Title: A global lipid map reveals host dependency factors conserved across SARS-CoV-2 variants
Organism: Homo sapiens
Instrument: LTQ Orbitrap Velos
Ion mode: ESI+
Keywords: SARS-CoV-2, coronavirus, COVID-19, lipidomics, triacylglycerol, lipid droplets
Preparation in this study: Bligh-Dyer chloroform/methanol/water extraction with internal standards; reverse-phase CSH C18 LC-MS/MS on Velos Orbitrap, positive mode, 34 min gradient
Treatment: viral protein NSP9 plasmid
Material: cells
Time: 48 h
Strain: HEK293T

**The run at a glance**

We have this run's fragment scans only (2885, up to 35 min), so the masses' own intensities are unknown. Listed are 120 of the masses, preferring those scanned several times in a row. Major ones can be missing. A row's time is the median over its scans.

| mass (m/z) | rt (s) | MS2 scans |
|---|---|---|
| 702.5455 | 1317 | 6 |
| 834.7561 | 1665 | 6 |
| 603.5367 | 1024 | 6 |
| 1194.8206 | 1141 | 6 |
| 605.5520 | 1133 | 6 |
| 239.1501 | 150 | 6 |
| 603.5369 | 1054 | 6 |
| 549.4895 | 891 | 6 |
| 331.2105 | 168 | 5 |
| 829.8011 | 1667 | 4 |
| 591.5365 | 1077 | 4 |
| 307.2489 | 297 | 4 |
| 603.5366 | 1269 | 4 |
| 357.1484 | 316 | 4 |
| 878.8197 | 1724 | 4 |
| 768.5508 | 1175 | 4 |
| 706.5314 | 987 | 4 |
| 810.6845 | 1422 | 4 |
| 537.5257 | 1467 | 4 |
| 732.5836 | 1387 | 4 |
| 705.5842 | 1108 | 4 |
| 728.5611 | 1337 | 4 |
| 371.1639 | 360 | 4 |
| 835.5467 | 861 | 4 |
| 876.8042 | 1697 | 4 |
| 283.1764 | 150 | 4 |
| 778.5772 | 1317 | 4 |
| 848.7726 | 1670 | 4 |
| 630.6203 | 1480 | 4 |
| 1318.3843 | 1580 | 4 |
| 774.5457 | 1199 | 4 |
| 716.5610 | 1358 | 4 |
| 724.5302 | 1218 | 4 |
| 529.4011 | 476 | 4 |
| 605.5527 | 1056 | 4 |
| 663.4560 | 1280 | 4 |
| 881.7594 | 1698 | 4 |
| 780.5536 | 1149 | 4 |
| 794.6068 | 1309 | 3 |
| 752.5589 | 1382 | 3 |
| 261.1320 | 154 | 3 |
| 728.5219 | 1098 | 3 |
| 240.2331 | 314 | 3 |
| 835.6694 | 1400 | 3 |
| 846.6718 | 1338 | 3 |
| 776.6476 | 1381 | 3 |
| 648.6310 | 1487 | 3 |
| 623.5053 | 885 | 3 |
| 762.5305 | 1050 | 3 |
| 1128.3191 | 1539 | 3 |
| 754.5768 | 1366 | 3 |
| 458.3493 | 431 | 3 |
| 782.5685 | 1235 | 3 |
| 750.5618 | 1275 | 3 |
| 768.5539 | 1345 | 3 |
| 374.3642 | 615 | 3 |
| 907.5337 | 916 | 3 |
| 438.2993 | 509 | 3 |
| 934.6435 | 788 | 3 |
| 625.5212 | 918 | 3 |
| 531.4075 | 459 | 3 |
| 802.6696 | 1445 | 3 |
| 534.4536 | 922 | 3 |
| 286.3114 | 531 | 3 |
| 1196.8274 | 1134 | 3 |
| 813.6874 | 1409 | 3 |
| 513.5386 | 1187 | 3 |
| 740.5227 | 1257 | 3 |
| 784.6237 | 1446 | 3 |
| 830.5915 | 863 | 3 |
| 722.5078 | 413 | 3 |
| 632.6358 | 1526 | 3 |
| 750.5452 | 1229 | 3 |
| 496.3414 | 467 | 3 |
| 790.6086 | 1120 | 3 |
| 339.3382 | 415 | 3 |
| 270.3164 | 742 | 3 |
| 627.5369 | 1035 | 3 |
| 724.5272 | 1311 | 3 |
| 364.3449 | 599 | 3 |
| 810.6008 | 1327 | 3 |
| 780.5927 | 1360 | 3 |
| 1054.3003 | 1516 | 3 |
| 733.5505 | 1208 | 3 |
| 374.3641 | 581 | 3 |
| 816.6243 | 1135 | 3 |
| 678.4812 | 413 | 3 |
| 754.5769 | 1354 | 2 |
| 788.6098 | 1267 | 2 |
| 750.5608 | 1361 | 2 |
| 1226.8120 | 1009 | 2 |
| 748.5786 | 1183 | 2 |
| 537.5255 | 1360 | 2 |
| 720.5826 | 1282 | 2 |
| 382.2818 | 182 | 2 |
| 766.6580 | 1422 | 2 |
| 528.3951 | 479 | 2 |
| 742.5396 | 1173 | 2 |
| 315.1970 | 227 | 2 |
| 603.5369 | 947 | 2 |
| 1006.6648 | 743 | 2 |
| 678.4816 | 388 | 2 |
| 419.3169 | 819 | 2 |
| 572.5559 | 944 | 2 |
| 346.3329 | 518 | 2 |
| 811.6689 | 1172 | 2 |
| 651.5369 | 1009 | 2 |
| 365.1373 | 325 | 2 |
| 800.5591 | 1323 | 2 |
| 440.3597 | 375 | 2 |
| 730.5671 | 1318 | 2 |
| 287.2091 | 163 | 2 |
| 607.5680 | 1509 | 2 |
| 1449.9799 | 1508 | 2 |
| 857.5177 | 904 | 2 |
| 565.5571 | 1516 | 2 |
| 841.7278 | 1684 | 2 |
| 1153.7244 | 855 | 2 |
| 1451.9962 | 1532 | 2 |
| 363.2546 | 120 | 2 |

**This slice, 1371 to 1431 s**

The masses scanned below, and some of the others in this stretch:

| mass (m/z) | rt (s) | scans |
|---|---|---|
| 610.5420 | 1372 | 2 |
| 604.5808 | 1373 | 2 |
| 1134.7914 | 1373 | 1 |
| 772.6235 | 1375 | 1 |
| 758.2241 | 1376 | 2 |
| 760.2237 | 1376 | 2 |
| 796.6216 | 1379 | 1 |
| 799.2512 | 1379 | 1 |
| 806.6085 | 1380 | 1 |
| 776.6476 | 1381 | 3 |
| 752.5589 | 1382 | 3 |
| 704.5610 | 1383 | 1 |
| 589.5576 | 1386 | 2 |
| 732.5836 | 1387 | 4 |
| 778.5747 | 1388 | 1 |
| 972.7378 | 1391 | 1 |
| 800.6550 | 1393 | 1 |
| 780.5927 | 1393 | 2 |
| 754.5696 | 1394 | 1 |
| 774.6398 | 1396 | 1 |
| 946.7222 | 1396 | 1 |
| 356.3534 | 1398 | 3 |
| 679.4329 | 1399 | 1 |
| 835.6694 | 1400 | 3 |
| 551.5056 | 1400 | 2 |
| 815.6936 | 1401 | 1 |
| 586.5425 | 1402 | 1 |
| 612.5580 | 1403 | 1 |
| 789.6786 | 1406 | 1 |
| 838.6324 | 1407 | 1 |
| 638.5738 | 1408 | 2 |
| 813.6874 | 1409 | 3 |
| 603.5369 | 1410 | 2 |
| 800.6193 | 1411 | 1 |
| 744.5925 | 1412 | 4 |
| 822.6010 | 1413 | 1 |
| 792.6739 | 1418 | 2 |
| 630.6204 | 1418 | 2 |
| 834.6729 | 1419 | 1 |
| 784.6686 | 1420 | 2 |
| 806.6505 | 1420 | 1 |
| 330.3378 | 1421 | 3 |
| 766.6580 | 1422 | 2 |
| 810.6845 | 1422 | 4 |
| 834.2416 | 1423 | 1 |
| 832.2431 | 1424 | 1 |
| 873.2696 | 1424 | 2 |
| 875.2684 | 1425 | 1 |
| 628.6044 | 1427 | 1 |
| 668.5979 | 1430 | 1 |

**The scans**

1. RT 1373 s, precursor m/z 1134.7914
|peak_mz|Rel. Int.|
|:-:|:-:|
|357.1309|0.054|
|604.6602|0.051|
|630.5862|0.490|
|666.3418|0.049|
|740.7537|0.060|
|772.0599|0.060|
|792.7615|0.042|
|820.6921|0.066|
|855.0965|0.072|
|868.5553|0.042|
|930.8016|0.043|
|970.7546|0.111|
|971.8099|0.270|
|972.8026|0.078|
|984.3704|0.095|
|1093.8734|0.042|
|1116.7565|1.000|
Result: Ion formula probably C60H112NO18+. This scan alone may not settle the call. Confidence 0.75.
Assigned peaks: 740.7537 C47H98NO4+; 792.7615 C54H98NO2+; 820.6921 C46H94NO10+; 930.8016 C54H108NO10+; 1116.7565 C60H108O18+•

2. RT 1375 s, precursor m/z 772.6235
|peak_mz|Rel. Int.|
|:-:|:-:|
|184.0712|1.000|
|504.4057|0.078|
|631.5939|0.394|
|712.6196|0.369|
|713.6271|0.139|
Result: Ion formula probably C44H87NO7P+.

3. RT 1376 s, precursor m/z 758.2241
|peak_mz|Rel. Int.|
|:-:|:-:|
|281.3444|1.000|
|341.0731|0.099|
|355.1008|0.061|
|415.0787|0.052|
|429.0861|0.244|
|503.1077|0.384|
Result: Reads as siloxane background ion. This scan alone may not settle the call. Confidence 0.93.

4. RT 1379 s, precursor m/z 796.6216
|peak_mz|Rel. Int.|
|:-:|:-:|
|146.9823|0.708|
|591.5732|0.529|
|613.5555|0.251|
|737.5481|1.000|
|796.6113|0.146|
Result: Ion formula probably C44H88NNaO7P+. Confidence 0.80. Likely class: Glycerophospholipids.
Assigned peaks: 146.9823 C2H5NaO4P+; 591.5732 C39H75O3+; 613.5555 C39H74NaO3+; 737.5481 C41H79NaO7P+

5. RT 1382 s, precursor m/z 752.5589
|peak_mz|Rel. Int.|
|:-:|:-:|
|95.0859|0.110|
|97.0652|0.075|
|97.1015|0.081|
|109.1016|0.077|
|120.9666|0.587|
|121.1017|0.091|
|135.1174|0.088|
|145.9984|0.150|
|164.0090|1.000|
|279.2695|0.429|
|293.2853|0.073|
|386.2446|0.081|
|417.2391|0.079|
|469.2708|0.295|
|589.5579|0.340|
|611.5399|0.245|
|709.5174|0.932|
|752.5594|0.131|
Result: Ion formula probably C41H80NNaO7P+. Confidence 0.88. Likely class: Glycerophospholipids. This scan alone may not settle the call.
Assigned peaks: 95.0859 C7H11+; 97.0652 C6H9O+; 97.1015 C7H13+; 109.1016 C8H13+; 121.1017 C9H13+; 135.1174 C10H15+; 145.9984 C2H6NNaO3P+; 164.0090 C2H8NNaO4P+; 279.2695 C19H35O+; 293.2853 C20H37O+; 386.2446 C18H38NNaO4P+; 417.2391 C19H39NaO6P+; 469.2708 C23H43NaO6P+; 589.5579 C39H73O3+; 611.5399 C39H72NaO3+; 709.5174 C39H75NaO7P+; 752.5594 C41H80NNaO7P+ precursor

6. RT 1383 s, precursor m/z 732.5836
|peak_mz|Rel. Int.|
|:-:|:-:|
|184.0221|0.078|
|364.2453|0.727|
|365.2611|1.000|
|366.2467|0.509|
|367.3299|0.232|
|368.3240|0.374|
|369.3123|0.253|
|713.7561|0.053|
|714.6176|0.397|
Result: Ion formula probably C41H81NO7P+. The selected precursor is its M+2 isotope peak.

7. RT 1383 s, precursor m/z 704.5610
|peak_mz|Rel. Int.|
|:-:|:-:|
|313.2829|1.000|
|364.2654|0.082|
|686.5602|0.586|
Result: Ion formula probably C39H79NO7P+. This scan alone may not settle the call. Much of the strong signal is not assigned to this ion.

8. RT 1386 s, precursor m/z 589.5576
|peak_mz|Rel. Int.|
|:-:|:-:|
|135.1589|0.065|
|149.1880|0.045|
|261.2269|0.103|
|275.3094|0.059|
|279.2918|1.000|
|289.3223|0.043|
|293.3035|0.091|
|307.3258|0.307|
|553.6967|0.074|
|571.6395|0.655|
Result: Ion formula probably C39H73O3+. This scan alone may not settle the call. Much of the strong signal is not assigned to this ion.

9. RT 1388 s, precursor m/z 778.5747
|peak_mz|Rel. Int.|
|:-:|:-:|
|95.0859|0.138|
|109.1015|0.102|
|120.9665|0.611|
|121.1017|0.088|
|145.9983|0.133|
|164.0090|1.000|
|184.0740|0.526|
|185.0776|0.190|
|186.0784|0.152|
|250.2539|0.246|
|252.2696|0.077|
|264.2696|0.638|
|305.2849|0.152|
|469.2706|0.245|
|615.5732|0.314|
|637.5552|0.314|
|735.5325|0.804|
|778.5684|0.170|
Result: Ion formula probably C43H82NNaO7P+. Confidence 0.70. Likely class: Glycerophospholipids.
Assigned peaks: 95.0859 C7H11+; 109.1015 C8H13+; 121.1017 C9H13+; 145.9983 C2H6NNaO3P+; 164.0090 C2H8NNaO4P+; 250.2539 C17H32N+; 252.2696 C17H34N+; 264.2696 C18H34N+; 305.2849 C21H37O+; 469.2706 C23H43NaO6P+; 615.5732 C41H75O3+; 637.5552 C41H74NaO3+; 735.5325 C41H77NaO7P+; 778.5684 C43H82NNaO7P+ precursor

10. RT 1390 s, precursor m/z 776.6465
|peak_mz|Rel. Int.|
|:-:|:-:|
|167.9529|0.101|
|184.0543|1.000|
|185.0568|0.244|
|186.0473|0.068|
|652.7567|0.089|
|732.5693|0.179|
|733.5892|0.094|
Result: Ion formula probably C44H89NO7P+. The selected precursor is its M+2 isotope peak.

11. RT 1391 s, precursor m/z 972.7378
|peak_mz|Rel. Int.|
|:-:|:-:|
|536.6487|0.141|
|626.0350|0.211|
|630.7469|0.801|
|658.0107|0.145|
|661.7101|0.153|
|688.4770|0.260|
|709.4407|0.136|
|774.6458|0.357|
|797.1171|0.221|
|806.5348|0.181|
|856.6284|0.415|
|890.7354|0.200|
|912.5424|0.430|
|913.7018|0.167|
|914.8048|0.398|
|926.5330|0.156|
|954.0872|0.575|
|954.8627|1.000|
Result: Ion formula probably C54H102NO13+. This scan alone may not settle the call.

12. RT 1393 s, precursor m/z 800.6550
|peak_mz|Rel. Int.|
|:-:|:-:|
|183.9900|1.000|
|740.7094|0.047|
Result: Ion formula probably C46H91NO7P+. Much of the strong signal is not assigned to this ion.

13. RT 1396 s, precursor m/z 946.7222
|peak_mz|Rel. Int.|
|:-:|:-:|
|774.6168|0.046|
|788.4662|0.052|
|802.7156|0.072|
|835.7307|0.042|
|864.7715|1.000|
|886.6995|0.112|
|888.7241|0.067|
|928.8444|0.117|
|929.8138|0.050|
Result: Ion formula probably C52H100NO13+. This scan alone may not settle the call. Much of the strong signal is not assigned to this ion.

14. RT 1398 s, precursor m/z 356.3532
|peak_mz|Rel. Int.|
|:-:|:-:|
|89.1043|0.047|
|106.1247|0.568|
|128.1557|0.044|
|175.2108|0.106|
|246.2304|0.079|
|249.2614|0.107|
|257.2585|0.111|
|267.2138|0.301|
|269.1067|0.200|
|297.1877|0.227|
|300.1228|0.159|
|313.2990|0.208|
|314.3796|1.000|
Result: Ion formula probably C22H46NO2+. Much of the strong signal is not assigned to this ion.

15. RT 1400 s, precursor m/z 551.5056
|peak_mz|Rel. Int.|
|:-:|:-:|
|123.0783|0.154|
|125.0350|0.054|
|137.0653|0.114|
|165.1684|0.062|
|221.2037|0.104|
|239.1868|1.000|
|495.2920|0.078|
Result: Ion formula C35H67O4+; adduct and structure open. This scan alone may not settle the call. Much of the strong signal is not assigned to this ion.

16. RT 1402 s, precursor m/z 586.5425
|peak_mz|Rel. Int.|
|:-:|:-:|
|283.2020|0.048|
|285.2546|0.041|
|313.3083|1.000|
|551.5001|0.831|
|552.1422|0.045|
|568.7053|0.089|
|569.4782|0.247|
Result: Ion formula probably C35H72NO5+.

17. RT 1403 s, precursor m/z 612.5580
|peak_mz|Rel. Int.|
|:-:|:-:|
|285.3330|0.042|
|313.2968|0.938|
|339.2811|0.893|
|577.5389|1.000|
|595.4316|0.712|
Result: Ion formula C37H74NO5+; adduct and structure open. This scan alone may not settle the call.

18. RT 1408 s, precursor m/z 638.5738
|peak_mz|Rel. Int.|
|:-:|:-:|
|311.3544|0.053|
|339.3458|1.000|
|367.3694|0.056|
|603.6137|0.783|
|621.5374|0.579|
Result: Ion formula probably C39H76NO5+. Much of the strong signal is not assigned to this ion.

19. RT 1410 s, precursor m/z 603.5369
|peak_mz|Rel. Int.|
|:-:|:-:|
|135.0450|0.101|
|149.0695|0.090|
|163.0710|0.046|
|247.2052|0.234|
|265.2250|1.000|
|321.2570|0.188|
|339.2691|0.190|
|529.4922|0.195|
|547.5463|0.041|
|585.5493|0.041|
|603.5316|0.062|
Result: Ion formula C39H71O4+; adduct and structure open. This scan alone may not settle the call. Much of the strong signal is not assigned to this ion.

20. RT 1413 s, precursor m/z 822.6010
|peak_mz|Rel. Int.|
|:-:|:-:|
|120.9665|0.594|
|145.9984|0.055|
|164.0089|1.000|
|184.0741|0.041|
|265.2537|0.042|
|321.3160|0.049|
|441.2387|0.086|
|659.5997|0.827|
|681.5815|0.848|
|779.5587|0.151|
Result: C45H86NNaO8P+; most likely C45H86NO8P as [M+Na]+. No structure assigned. Confidence 0.89. Likely class: Glycerophospholipids.
Assigned peaks: 145.9984 C2H6NNaO3P+; 164.0089 C2H8NNaO4P+; 265.2537 C18H33O+; 321.3160 C22H41O+; 441.2387 C21H39NaO6P+; 659.5997 C43H79O4+; 681.5815 C43H78NaO4+; 779.5587 C43H81NaO8P+

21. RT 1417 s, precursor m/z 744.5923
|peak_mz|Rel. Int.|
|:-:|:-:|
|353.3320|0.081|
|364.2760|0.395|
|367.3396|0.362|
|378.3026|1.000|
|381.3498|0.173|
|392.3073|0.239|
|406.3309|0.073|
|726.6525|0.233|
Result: Ion formula probably C42H83NO7P+. This scan alone may not settle the call. Confidence 0.77.
Assigned peaks: 378.3026 C23H40NO3+

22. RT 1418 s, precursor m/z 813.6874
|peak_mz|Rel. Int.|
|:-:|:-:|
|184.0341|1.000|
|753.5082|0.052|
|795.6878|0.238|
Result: Ion formula probably C47H94N2O6P+. This scan alone may not settle the call. Much of the strong signal is not assigned to this ion.

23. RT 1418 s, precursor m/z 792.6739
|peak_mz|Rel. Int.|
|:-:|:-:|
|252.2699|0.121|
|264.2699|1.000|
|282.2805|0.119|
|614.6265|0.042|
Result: Likely the lipid HexCer 42:2;O2 (C48H91NO8, [M+H-H2O]+). Confidence 0.82.
Assigned peaks: 252.2699 C17H34N+; 264.2699 C18H34N+; 282.2805 C18H36NO+; 614.6265 C42H80NO+

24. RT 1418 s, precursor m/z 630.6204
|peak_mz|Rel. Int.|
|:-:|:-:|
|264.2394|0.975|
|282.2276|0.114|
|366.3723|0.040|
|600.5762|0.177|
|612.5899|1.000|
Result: Ion formula probably C42H80NO2+. This scan alone may not settle the call.

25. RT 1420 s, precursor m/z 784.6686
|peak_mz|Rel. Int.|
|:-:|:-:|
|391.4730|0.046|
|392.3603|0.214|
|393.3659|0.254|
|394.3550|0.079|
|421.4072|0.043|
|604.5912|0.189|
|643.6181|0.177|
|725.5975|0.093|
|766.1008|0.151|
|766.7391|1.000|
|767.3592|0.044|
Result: Ion formula probably C46H90NO8+. This scan alone may not settle the call. Much of the strong signal is not assigned to this ion.

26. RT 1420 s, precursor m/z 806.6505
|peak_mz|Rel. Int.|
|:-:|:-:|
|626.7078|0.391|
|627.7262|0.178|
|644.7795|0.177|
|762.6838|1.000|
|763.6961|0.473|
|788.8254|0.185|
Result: Ion formula C46H89NNaO8+; adduct and structure open. Another ion of the same compound would help confirm this.

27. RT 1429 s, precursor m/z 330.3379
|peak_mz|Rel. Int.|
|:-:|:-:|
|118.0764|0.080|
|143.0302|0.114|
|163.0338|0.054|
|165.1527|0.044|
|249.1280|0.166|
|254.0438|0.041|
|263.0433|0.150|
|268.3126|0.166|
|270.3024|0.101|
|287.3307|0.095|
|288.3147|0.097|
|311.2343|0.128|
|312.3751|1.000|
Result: Ion formula probably C20H44NO2+. Much of the strong signal is not assigned to this ion.

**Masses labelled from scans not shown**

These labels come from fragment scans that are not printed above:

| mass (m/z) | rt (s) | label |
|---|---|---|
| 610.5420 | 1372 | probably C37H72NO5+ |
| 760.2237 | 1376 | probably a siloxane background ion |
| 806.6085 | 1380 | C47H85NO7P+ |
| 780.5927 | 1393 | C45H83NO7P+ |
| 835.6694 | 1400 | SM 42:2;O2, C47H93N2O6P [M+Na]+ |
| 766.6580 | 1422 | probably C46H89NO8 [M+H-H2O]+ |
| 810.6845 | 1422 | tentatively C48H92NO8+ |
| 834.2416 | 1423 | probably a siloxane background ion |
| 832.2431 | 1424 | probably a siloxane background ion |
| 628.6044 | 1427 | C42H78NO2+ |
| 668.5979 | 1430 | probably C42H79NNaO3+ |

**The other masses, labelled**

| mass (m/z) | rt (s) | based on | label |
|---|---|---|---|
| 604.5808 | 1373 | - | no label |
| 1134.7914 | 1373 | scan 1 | tentatively C60H112NO18+ |
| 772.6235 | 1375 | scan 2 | tentatively C44H87NO7P+ |
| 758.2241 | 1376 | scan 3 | probably a siloxane background ion |
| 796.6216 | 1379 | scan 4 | tentatively C44H88NNaO7P+ |
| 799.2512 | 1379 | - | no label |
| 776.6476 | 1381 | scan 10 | perhaps an isotope peak of C44H89NO7P+ |
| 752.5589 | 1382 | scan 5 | tentatively C41H80NNaO7P+ |
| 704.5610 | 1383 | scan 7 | tentatively C39H79NO7P+ (the spectrum may be mixed) |
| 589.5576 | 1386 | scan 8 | tentatively C39H73O3+ (the spectrum may be mixed) |
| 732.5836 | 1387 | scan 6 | perhaps an isotope peak of C41H81NO7P+ |
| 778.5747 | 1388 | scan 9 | tentatively C43H82NNaO7P+ |
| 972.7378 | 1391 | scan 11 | tentatively C54H102NO13+ |
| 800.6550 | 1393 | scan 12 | tentatively C46H91NO7P+ (the spectrum may be mixed) |
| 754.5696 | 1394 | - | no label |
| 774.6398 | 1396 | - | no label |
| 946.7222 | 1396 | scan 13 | tentatively C52H100NO13+ (the spectrum may be mixed) |
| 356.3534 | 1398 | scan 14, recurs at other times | tentatively C22H46NO2+ (the spectrum may be mixed) (perhaps background, or a peak's tail) |
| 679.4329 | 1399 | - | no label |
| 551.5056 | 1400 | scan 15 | probably C35H67O4+ (the spectrum may be mixed) |
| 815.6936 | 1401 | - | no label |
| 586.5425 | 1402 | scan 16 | tentatively C35H72NO5+ |
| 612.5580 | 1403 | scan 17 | probably C37H74NO5+ |
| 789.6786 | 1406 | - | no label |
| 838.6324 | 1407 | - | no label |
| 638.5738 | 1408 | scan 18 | tentatively C39H76NO5+ (the spectrum may be mixed) |
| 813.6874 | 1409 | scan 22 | tentatively C47H94N2O6P+ (the spectrum may be mixed) |
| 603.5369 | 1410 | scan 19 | probably C39H71O4+ (the spectrum may be mixed) |
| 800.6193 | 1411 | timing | probably [M+H]+ of the molecule that gives 822.6010 (C45H86NO8P) |
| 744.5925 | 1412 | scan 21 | tentatively C42H83NO7P+ |
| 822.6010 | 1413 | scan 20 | probably C45H86NO8P [M+Na]+ |
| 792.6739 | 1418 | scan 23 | likely HexCer 42:2;O2, C48H91NO8 [M+H-H2O]+ |
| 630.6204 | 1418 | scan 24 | tentatively C42H80NO2+ |
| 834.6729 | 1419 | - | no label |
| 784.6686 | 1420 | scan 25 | tentatively C46H90NO8+ (the spectrum may be mixed) |
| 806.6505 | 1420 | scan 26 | probably C46H89NNaO8+ |
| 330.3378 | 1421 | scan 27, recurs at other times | tentatively C20H44NO2+ (the spectrum may be mixed) (perhaps background, or a peak's tail) |
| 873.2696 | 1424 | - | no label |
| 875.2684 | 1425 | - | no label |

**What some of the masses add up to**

- At 1413 s, 2 masses probably come from one molecule, C45H86NO8P: 822.6010 [M+Na]+ and 800.6193 [M+H]+.